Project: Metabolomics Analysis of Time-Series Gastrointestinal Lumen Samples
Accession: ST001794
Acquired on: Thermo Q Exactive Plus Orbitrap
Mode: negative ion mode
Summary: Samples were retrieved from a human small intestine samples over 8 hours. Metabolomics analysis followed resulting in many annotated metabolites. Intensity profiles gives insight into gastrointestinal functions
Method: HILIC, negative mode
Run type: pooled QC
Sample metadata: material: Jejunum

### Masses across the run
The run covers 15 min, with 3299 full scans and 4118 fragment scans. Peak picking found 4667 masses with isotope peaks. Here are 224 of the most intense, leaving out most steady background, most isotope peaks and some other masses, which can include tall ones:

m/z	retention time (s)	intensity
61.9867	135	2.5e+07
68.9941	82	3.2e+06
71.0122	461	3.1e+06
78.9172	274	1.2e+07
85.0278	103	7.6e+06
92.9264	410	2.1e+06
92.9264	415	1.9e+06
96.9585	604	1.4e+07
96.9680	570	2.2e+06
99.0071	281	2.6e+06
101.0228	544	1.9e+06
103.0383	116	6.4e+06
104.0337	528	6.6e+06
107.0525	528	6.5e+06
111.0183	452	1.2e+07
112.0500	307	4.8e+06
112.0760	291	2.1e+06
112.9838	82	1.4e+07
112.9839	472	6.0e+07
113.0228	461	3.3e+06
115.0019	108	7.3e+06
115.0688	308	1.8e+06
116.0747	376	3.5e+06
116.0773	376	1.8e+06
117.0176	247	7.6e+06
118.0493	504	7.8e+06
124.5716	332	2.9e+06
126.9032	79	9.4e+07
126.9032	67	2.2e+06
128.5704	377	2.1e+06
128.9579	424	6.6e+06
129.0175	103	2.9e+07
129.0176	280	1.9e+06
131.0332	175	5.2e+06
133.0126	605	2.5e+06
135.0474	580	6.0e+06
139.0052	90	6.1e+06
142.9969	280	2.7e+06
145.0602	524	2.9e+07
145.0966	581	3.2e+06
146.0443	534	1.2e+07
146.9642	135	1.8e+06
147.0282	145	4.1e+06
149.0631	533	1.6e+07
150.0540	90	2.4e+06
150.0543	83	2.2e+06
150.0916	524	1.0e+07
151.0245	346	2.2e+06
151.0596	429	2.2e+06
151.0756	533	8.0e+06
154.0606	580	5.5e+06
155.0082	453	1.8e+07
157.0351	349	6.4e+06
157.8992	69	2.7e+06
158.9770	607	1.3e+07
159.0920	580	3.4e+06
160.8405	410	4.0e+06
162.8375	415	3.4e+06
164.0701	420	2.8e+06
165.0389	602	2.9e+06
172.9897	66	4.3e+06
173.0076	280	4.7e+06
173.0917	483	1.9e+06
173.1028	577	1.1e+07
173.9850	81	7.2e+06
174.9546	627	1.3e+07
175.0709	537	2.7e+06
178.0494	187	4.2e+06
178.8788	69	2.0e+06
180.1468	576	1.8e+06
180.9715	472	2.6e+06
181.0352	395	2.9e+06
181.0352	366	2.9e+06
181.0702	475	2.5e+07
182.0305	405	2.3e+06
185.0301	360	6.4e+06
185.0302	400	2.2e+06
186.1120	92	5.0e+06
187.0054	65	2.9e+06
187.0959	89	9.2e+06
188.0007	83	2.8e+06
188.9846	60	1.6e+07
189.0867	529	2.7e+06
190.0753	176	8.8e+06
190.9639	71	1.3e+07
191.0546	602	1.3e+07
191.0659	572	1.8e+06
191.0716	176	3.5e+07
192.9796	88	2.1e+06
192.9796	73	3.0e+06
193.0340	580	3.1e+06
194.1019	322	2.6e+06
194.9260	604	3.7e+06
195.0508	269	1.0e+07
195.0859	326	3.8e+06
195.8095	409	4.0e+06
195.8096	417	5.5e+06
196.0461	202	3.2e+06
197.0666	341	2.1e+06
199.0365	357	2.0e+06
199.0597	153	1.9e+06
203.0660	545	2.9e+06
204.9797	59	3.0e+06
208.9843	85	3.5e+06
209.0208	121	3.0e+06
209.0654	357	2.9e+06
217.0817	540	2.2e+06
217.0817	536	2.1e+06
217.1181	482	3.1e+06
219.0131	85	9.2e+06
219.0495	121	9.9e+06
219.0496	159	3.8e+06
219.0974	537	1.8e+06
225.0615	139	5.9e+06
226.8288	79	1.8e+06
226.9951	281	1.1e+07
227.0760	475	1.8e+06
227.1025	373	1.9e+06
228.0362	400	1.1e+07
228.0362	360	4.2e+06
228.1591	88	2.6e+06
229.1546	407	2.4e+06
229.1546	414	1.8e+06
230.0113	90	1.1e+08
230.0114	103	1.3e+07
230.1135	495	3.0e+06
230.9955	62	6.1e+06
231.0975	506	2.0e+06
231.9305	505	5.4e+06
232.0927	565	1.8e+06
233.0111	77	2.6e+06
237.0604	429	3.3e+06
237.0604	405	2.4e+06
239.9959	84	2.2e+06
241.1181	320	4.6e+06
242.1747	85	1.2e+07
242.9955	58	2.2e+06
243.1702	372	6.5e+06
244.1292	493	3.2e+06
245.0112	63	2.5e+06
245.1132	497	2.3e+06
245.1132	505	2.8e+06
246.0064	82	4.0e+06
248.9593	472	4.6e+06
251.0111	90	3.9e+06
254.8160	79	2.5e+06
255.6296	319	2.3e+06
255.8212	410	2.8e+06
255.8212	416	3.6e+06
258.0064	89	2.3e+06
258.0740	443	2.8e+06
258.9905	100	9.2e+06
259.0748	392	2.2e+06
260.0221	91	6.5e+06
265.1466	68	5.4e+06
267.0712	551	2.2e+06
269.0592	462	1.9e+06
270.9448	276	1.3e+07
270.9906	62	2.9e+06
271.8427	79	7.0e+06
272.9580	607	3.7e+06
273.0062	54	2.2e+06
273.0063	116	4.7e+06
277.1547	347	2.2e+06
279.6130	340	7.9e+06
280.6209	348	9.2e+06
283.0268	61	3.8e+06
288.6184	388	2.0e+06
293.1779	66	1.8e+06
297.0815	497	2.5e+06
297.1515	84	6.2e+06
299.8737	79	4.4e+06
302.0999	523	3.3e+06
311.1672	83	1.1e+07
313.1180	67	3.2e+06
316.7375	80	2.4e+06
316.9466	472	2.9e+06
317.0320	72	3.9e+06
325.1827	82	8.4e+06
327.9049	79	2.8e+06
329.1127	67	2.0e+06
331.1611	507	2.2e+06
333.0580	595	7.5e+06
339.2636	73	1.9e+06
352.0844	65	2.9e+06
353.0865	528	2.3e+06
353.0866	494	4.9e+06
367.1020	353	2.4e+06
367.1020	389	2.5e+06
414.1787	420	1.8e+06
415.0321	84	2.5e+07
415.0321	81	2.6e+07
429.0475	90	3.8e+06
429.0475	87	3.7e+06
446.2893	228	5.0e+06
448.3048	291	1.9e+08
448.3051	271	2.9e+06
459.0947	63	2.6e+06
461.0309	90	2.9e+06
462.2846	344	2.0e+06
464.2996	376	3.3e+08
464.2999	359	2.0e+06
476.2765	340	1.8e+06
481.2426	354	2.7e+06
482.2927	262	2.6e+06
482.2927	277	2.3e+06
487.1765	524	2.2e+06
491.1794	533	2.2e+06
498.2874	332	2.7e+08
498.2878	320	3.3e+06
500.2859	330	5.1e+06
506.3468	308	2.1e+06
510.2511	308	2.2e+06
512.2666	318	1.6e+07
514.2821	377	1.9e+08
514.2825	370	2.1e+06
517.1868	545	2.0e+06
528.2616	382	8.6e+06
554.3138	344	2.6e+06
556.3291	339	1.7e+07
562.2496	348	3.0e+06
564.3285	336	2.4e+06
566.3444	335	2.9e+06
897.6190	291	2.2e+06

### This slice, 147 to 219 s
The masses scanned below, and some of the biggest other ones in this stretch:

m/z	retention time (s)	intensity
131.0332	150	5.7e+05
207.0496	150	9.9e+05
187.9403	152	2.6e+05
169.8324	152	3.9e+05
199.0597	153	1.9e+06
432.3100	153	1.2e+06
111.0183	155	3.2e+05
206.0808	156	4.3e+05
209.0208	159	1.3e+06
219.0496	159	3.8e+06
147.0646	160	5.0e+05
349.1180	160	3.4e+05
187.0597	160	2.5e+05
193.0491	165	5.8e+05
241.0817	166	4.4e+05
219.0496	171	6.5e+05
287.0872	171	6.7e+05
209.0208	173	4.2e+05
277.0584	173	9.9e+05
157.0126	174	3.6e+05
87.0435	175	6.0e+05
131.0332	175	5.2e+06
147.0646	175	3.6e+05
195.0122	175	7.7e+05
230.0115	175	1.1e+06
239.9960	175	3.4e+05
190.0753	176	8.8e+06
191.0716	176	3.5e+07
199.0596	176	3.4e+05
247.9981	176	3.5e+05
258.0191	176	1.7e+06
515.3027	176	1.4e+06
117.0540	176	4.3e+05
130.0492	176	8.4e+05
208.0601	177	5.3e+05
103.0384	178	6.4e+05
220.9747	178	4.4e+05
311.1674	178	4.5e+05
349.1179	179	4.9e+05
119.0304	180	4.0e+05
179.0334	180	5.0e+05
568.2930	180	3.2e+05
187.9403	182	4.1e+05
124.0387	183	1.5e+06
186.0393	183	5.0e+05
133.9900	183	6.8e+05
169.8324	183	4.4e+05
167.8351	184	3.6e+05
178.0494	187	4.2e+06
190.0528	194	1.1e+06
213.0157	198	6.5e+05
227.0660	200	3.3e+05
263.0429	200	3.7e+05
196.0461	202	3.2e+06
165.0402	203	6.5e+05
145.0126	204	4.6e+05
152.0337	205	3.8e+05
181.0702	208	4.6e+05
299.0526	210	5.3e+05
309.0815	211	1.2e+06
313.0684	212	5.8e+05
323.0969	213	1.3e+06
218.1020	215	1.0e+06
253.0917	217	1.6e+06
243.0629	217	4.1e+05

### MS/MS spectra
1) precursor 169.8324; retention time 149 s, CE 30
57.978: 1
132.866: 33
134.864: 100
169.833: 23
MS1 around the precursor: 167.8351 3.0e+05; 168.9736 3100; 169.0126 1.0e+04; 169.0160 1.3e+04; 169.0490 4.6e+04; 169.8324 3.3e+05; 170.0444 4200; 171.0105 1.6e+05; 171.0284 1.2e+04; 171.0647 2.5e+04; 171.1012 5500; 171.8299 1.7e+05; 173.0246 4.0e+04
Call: Likely inorganic or metal-containing ion. This scan alone may not settle the call.

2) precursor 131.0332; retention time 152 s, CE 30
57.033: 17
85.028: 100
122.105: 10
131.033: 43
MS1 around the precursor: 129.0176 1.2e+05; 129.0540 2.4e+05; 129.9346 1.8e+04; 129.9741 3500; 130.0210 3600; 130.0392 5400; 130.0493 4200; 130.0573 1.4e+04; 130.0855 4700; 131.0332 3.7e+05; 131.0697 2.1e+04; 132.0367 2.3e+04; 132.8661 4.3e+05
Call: Best ion formula, uncertain: C5H7O4-. This scan alone may not settle the call.
Assigned peaks:
- 57.033: C3H5O- (C2H2O3 lost)
- 85.028: C4H5O2- (CH2O2 lost)
- 131.033: precursor

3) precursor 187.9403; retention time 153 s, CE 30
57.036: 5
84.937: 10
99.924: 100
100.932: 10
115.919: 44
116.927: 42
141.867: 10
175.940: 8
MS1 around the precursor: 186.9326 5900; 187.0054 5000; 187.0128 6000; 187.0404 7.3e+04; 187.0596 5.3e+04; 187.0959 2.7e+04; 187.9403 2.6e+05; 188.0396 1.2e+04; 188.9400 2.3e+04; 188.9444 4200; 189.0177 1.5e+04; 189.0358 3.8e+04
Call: Likely inorganic or metal-containing ion.

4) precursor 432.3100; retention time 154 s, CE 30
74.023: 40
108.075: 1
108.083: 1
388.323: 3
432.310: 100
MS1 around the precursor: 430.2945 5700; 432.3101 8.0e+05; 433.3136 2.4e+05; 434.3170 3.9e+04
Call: [M-H]- of C26H43NO4, probably Glycolithocholic acid, CC(CCC(=O)NCC(=O)O)C1CCC2C3CCC4CC(O)CCC4(C)C3CCC12C. Class: Steroids and steroid derivatives.
Structure candidates for C26H43NO4 [M-H]-, most likely first:
- 74% Glycolithocholic acid, CC(CCC(=O)NCC(=O)O)C1CCC2C3CCC4CC(O)CCC4(C)C3CCC12C
- 26% something else
Assigned peaks:
- 74.023: C2H4NO2- glycinate
- 432.310: precursor

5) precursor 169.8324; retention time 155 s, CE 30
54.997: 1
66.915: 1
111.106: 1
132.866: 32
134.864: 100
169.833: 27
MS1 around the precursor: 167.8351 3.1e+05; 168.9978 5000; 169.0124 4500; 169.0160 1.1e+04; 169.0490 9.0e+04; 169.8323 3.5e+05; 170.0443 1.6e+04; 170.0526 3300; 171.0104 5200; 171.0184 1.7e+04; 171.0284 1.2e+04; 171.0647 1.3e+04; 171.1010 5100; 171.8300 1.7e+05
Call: Likely inorganic or metal-containing ion. This scan alone may not settle the call.

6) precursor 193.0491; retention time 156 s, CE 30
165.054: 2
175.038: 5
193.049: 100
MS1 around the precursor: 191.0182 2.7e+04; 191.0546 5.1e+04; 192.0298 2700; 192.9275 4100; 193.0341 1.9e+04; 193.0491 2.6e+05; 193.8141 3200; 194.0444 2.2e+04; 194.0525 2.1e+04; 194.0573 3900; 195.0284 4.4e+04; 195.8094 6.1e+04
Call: C10H9O4-; most likely C10H10O4 as [M-H]-. No structure assigned. This scan alone may not settle the call.
Assigned peaks:
- 165.054: C9H9O3- (CO lost)
- 175.038: C10H7O3- (H2O lost)
- 193.049: precursor

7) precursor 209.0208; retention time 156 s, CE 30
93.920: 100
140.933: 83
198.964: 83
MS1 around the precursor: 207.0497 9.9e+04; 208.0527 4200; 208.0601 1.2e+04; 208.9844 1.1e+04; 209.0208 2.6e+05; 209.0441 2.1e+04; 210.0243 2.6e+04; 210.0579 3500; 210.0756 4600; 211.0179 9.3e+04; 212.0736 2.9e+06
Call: Best ion formula, uncertain: C7H10ClO5-. Another ion of the same compound would help confirm this. Much of the strong signal is not assigned to this ion.

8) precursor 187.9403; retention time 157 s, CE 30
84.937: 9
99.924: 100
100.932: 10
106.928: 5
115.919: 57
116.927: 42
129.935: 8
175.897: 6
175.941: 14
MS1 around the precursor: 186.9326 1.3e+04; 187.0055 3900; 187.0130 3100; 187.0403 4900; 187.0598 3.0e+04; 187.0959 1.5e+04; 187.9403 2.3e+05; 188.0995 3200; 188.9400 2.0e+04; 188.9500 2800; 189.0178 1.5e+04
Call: Likely inorganic or metal-containing ion.

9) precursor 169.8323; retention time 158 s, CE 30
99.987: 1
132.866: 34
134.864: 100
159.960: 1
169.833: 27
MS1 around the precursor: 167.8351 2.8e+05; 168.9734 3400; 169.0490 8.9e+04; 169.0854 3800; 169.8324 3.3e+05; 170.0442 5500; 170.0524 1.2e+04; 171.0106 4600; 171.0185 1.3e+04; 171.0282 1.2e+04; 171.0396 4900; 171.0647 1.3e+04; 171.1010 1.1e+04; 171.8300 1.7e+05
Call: Likely inorganic or metal-containing ion. This scan alone may not settle the call.

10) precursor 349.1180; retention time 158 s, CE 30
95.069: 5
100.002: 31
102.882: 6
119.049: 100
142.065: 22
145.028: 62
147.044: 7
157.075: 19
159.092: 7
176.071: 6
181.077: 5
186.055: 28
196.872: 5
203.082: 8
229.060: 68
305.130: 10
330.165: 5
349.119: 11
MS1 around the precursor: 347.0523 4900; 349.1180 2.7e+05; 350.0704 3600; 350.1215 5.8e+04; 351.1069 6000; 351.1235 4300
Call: [M-H]- of C20H18N2O4, probably O=C(C=Cc1ccc(O)cc1)NC(Cc1c[nH]c2ccccc12)C(=O)O. Class: Carboxylic acids and derivatives.
Structure candidates for C20H18N2O4 [M-H]-, most likely first:
- 75% O=C(C=Cc1ccc(O)cc1)NC(Cc1c[nH]c2ccccc12)C(=O)O
- 25% something else
Assigned peaks:
- 100.002: C3H2NO3-
- 119.049: C8H7O- (*C=Cc1ccc(O)cc1)
- 142.065: C10H8N-
- 145.028: C9H5O2- (*C(=O)C=Cc1ccc(O)cc1)
- 147.044: C9H7O2- (*C(=O)C=Cc1ccc(O)cc1)
- 157.075: C10H9N2-
- 159.092: C10H11N2-
- 176.071: C10H10NO2-
- 186.055: C11H8NO2- (*C(Cc1c[nH]c2ccccc12)C(=O)O)
- 203.082: C11H11N2O2- (*NC(Cc1c[nH]c2ccccc12)C(=O)O)
- 229.060: C12H9N2O3- (*C(=O)NC(Cc1c[nH]c2ccccc12)C(=O)O)
- 349.119: precursor

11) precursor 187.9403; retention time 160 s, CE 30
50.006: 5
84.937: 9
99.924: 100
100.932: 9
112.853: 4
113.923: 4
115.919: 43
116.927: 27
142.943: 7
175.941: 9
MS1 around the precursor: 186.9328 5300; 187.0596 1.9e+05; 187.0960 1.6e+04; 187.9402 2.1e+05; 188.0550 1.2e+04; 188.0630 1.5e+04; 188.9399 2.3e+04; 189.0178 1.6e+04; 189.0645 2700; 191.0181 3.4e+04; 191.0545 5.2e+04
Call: Likely inorganic or metal-containing ion.

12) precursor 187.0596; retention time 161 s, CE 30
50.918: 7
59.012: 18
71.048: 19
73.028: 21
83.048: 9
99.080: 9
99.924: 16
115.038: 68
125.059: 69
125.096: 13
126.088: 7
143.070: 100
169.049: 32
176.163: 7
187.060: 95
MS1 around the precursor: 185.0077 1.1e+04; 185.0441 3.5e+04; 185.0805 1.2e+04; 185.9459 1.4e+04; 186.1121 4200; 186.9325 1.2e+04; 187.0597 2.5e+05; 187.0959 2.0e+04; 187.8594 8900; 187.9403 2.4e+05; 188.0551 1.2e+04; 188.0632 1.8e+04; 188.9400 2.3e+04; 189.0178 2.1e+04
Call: C8H11O5-; most likely C8H12O5 as [M-H]-. No structure assigned.
Assigned peaks:
- 59.012: C2H3O2-
- 71.048: C4H7O-
- 73.028: C3H5O2-
- 83.048: C5H7O-
- 99.080: C6H11O- (C2O4 lost)
- 115.038: C5H7O3- (C3H4O2 lost)
- 125.059: C7H9O2- (CH2O3 lost)
- 143.070: C7H11O3- (CO2 lost)
- 169.049: C8H9O4- (H2O lost)
- 187.060: precursor

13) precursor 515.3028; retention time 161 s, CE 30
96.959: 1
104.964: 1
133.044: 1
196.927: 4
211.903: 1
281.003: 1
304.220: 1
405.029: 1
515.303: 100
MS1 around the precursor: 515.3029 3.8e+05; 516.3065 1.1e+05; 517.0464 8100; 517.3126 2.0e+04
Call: The ion is C27H47O7S-. This scan alone may not settle the call.

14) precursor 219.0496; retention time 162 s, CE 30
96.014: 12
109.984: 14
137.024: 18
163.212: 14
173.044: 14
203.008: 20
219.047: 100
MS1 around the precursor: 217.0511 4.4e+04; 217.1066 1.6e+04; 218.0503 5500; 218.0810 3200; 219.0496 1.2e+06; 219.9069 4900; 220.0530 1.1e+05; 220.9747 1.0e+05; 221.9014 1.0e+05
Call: Best ion formula, uncertain: C8H11O7-.

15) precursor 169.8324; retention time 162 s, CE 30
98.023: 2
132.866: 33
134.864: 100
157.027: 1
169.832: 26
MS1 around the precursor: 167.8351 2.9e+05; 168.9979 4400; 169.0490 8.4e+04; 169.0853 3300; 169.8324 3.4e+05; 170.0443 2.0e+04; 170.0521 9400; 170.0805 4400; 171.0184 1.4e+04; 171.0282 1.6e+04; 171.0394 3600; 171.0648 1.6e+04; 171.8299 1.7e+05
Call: Likely inorganic or metal-containing ion. This scan alone may not settle the call.

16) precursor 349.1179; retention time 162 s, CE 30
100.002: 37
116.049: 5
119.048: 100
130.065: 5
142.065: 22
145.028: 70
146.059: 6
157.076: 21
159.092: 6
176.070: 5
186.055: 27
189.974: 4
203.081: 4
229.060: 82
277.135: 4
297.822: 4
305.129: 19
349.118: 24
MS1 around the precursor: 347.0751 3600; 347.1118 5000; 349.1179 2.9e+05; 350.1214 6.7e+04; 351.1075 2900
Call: [M-H]- of C20H18N2O4, probably O=C(C=Cc1ccc(O)cc1)NC(Cc1c[nH]c2ccccc12)C(=O)O. Class: Carboxylic acids and derivatives.
Structure candidates for C20H18N2O4 [M-H]-, most likely first:
- 75% O=C(C=Cc1ccc(O)cc1)NC(Cc1c[nH]c2ccccc12)C(=O)O
- 25% something else
Assigned peaks:
- 100.002: C3H2NO3-
- 116.049: C8H6N- (*c1c[nH]c2ccccc12)
- 119.048: C8H7O- (*C=Cc1ccc(O)cc1)
- 130.065: C9H8N- (*Cc1c[nH]c2ccccc12)
- 142.065: C10H8N-
- 145.028: C9H5O2- (*C(=O)C=Cc1ccc(O)cc1)
- 146.059: C9H8NO-
- 157.076: C10H9N2-
- 159.092: C10H11N2-
- 176.070: C10H10NO2-
- 186.055: C11H8NO2- (*C(Cc1c[nH]c2ccccc12)C(=O)O)
- 229.060: C12H9N2O3- (*C(=O)NC(Cc1c[nH]c2ccccc12)C(=O)O)
- 349.118: precursor

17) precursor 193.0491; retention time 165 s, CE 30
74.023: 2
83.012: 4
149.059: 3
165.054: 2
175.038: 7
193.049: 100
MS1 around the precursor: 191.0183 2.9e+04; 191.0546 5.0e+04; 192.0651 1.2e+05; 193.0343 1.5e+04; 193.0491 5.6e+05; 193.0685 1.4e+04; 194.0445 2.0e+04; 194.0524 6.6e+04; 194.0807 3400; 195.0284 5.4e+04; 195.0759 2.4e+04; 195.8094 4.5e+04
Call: C10H9O4-; most likely C10H10O4 as [M-H]-. No structure assigned.
Assigned peaks:
- 83.012: C4H3O2-
- 149.059: C9H9O2- (CO2 lost)
- 165.054: C9H9O3- (CO lost)
- 175.038: C10H7O3- (H2O lost)
- 193.049: precursor

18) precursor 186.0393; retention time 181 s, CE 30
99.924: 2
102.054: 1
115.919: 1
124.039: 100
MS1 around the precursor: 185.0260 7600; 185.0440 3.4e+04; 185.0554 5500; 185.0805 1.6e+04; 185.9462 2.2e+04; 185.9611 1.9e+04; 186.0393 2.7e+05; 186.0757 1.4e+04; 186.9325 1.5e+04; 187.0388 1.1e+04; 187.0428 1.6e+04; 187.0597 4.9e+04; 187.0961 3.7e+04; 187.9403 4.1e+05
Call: Best ion formula, uncertain: C7H8NO5-. This scan alone may not settle the call.
Assigned peaks:
- 124.039: C6H6NO2- (CH2O3 lost)

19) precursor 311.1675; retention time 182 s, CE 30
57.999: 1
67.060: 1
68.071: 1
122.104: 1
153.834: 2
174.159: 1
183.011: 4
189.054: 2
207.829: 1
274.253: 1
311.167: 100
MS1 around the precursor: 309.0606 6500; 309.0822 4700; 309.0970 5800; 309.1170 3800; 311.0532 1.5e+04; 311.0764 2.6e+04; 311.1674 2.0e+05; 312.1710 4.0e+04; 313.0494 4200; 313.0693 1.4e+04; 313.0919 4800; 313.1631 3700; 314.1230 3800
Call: Best ion formula, uncertain: C17H27O3S-.

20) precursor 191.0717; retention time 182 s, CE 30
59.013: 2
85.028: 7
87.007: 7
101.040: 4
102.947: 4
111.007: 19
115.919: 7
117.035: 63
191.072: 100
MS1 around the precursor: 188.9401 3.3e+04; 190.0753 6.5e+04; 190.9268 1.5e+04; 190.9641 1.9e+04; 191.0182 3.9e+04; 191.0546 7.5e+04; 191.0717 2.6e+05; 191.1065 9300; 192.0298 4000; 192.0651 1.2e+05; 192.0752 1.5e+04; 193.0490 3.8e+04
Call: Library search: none. No formula scored well. By mass alone: 111.007 C5H3O3-, 87.007 C3H3O3-.

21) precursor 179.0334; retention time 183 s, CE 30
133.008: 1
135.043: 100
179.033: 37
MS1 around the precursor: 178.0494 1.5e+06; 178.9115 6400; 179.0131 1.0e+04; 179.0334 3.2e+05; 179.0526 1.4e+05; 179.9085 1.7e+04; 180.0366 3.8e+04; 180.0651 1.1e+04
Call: C9H7O4-; most likely C9H8O4 as [M-H]-. No structure assigned.
Structure candidates for C9H8O4 [M-H]-, most likely first:
- 18% Caffeic acid, O=C(O)C=Cc1ccc(O)c(O)c1
- 3% COC(=O)c1ccc(C(=O)O)cc1
- 79% something else
Assigned peaks:
- 135.043: C8H7O2- (CO2 lost)
- 179.033: precursor

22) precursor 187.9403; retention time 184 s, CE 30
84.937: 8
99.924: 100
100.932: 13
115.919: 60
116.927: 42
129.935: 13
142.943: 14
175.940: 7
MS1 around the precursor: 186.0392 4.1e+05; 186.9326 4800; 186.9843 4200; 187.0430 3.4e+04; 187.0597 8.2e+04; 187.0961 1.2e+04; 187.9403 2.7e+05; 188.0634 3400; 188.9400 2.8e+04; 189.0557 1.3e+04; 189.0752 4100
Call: Likely inorganic or metal-containing ion.

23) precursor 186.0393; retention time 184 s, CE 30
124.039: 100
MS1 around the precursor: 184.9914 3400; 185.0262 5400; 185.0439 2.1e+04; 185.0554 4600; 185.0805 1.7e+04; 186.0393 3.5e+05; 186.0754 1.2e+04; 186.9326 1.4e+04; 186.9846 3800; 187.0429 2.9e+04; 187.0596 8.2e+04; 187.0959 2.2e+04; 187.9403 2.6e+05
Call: Best ion formula, uncertain: C7H8NO5-. This scan alone may not settle the call.
Assigned peaks:
- 124.039: C6H6NO2- (CH2O3 lost)

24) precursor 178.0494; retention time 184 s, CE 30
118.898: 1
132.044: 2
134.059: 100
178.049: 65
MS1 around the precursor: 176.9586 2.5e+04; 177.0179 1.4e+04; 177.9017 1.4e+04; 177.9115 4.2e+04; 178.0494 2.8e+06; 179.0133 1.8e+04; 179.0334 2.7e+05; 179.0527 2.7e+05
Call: [M-H]- of C9H9NO3, probably Hippuric acid, O=C(O)CNC(=O)c1ccccc1.
Structure candidates for C9H9NO3 [M-H]-, most likely first:
- 85% Hippuric acid, O=C(O)CNC(=O)c1ccccc1
- 15% something else
Assigned peaks:
- 134.059: C8H8NO- (CO2 lost)
- 178.049: precursor

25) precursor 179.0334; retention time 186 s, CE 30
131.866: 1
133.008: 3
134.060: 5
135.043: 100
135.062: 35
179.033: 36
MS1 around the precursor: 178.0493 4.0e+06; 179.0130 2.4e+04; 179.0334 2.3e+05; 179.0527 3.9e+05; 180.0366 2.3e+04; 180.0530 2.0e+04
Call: C9H7O4-; most likely C9H8O4 as [M-H]-. No structure assigned. The spectrum may be mixed.
Structure candidates for C9H8O4 [M-H]-, most likely first:
- 14% Caffeic acid, O=C(O)C=Cc1ccc(O)c(O)c1
- 4% COC(=O)c1ccc(C(=O)O)cc1
- 4% 2,3-Dihydroxycinnamic acid, O=C(O)C=Cc1cccc(O)c1O
- 78% something else
Assigned peaks:
- 135.043: C8H7O2- (CO2 lost)
- 179.033: precursor

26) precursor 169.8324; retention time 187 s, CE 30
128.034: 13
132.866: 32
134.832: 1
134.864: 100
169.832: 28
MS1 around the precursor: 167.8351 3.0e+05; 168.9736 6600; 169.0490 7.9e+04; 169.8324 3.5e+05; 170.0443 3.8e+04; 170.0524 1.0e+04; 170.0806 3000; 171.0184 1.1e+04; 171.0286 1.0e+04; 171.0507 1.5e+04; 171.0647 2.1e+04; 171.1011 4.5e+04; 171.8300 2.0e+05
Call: Likely inorganic or metal-containing ion. This scan alone may not settle the call.

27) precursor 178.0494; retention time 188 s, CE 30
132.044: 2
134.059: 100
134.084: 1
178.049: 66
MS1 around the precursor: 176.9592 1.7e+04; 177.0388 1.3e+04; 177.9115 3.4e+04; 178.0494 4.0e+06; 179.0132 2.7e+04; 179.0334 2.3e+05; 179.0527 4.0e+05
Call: C9H8NO3-; most likely C9H9NO3 as [M-H]-. No structure assigned. This scan alone may not settle the call.
Structure candidates for C9H9NO3 [M-H]-, most likely first:
- 13% Hippuric acid, O=C(O)CNC(=O)c1ccccc1
- 9% 4-Acetamidobenzoic acid, CC(=O)Nc1ccc(C(=O)O)cc1
- 78% something else
Assigned peaks:
- 134.059: C8H8NO- (CO2 lost)
- 178.049: precursor

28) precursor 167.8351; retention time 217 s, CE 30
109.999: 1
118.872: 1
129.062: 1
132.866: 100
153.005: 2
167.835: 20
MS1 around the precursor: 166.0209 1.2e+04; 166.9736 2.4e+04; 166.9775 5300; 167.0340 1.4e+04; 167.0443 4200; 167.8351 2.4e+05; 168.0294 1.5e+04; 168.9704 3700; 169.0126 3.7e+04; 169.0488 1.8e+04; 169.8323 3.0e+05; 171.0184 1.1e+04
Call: Likely inorganic or metal-containing ion.

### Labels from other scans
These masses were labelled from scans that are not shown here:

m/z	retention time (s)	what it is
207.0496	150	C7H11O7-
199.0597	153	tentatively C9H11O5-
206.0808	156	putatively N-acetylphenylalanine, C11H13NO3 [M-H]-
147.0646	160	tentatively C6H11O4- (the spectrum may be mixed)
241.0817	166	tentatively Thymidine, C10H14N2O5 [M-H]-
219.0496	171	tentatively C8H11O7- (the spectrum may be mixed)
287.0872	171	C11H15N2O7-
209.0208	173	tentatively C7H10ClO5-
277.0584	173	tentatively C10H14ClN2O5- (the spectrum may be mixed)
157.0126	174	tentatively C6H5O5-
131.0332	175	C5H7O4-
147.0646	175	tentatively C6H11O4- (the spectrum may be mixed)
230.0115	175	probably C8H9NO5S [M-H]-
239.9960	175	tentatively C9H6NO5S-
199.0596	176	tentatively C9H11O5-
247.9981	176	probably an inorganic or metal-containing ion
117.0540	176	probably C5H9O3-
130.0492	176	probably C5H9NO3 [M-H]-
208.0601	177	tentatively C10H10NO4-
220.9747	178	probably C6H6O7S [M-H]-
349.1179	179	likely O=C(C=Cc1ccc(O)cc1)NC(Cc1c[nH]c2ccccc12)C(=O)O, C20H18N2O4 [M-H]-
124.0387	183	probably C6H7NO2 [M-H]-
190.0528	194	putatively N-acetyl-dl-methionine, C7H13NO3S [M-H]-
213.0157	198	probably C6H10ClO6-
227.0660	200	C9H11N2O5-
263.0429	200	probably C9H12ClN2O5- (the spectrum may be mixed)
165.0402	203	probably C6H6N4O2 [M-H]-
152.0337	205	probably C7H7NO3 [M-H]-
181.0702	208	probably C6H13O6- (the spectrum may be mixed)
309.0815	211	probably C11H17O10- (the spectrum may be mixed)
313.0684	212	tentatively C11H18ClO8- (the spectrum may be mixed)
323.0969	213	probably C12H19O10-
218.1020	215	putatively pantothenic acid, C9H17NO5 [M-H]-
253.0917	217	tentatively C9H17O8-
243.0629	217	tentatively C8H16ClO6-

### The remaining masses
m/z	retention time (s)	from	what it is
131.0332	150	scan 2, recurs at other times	tentatively C5H7O4- (perhaps background, or a peak's tail)
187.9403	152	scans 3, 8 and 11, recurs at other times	probably an inorganic or metal-containing ion (perhaps background, or a peak's tail)
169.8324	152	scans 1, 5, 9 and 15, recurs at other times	probably an inorganic or metal-containing ion (perhaps background, or a peak's tail)
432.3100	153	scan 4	likely Glycolithocholic acid, C26H43NO4 [M-H]-
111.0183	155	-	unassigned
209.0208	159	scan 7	tentatively C7H10ClO5- (the spectrum may be mixed)
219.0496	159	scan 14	tentatively C8H11O7-
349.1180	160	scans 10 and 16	likely O=C(C=Cc1ccc(O)cc1)NC(Cc1c[nH]c2ccccc12)C(=O)O, C20H18N2O4 [M-H]-
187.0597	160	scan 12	probably C8H12O5 [M-H]-
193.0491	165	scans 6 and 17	probably C10H10O4 [M-H]-
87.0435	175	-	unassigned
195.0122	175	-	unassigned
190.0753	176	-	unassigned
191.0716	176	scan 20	unassigned
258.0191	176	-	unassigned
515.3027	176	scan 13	probably C27H47O7S-
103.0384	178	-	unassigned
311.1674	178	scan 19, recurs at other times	tentatively C17H27O3S- (perhaps background, or a peak's tail)
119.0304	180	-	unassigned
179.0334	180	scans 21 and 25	probably C9H8O4 [M-H]-
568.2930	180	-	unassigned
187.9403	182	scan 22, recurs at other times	probably an inorganic or metal-containing ion (perhaps background, or a peak's tail)
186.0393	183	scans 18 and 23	tentatively C7H8NO5-
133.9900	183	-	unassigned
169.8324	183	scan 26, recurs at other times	probably an inorganic or metal-containing ion (perhaps background, or a peak's tail)
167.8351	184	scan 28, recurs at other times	probably an inorganic or metal-containing ion (perhaps background, or a peak's tail)
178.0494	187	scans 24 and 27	likely Hippuric acid, C9H9NO3 [M-H]-
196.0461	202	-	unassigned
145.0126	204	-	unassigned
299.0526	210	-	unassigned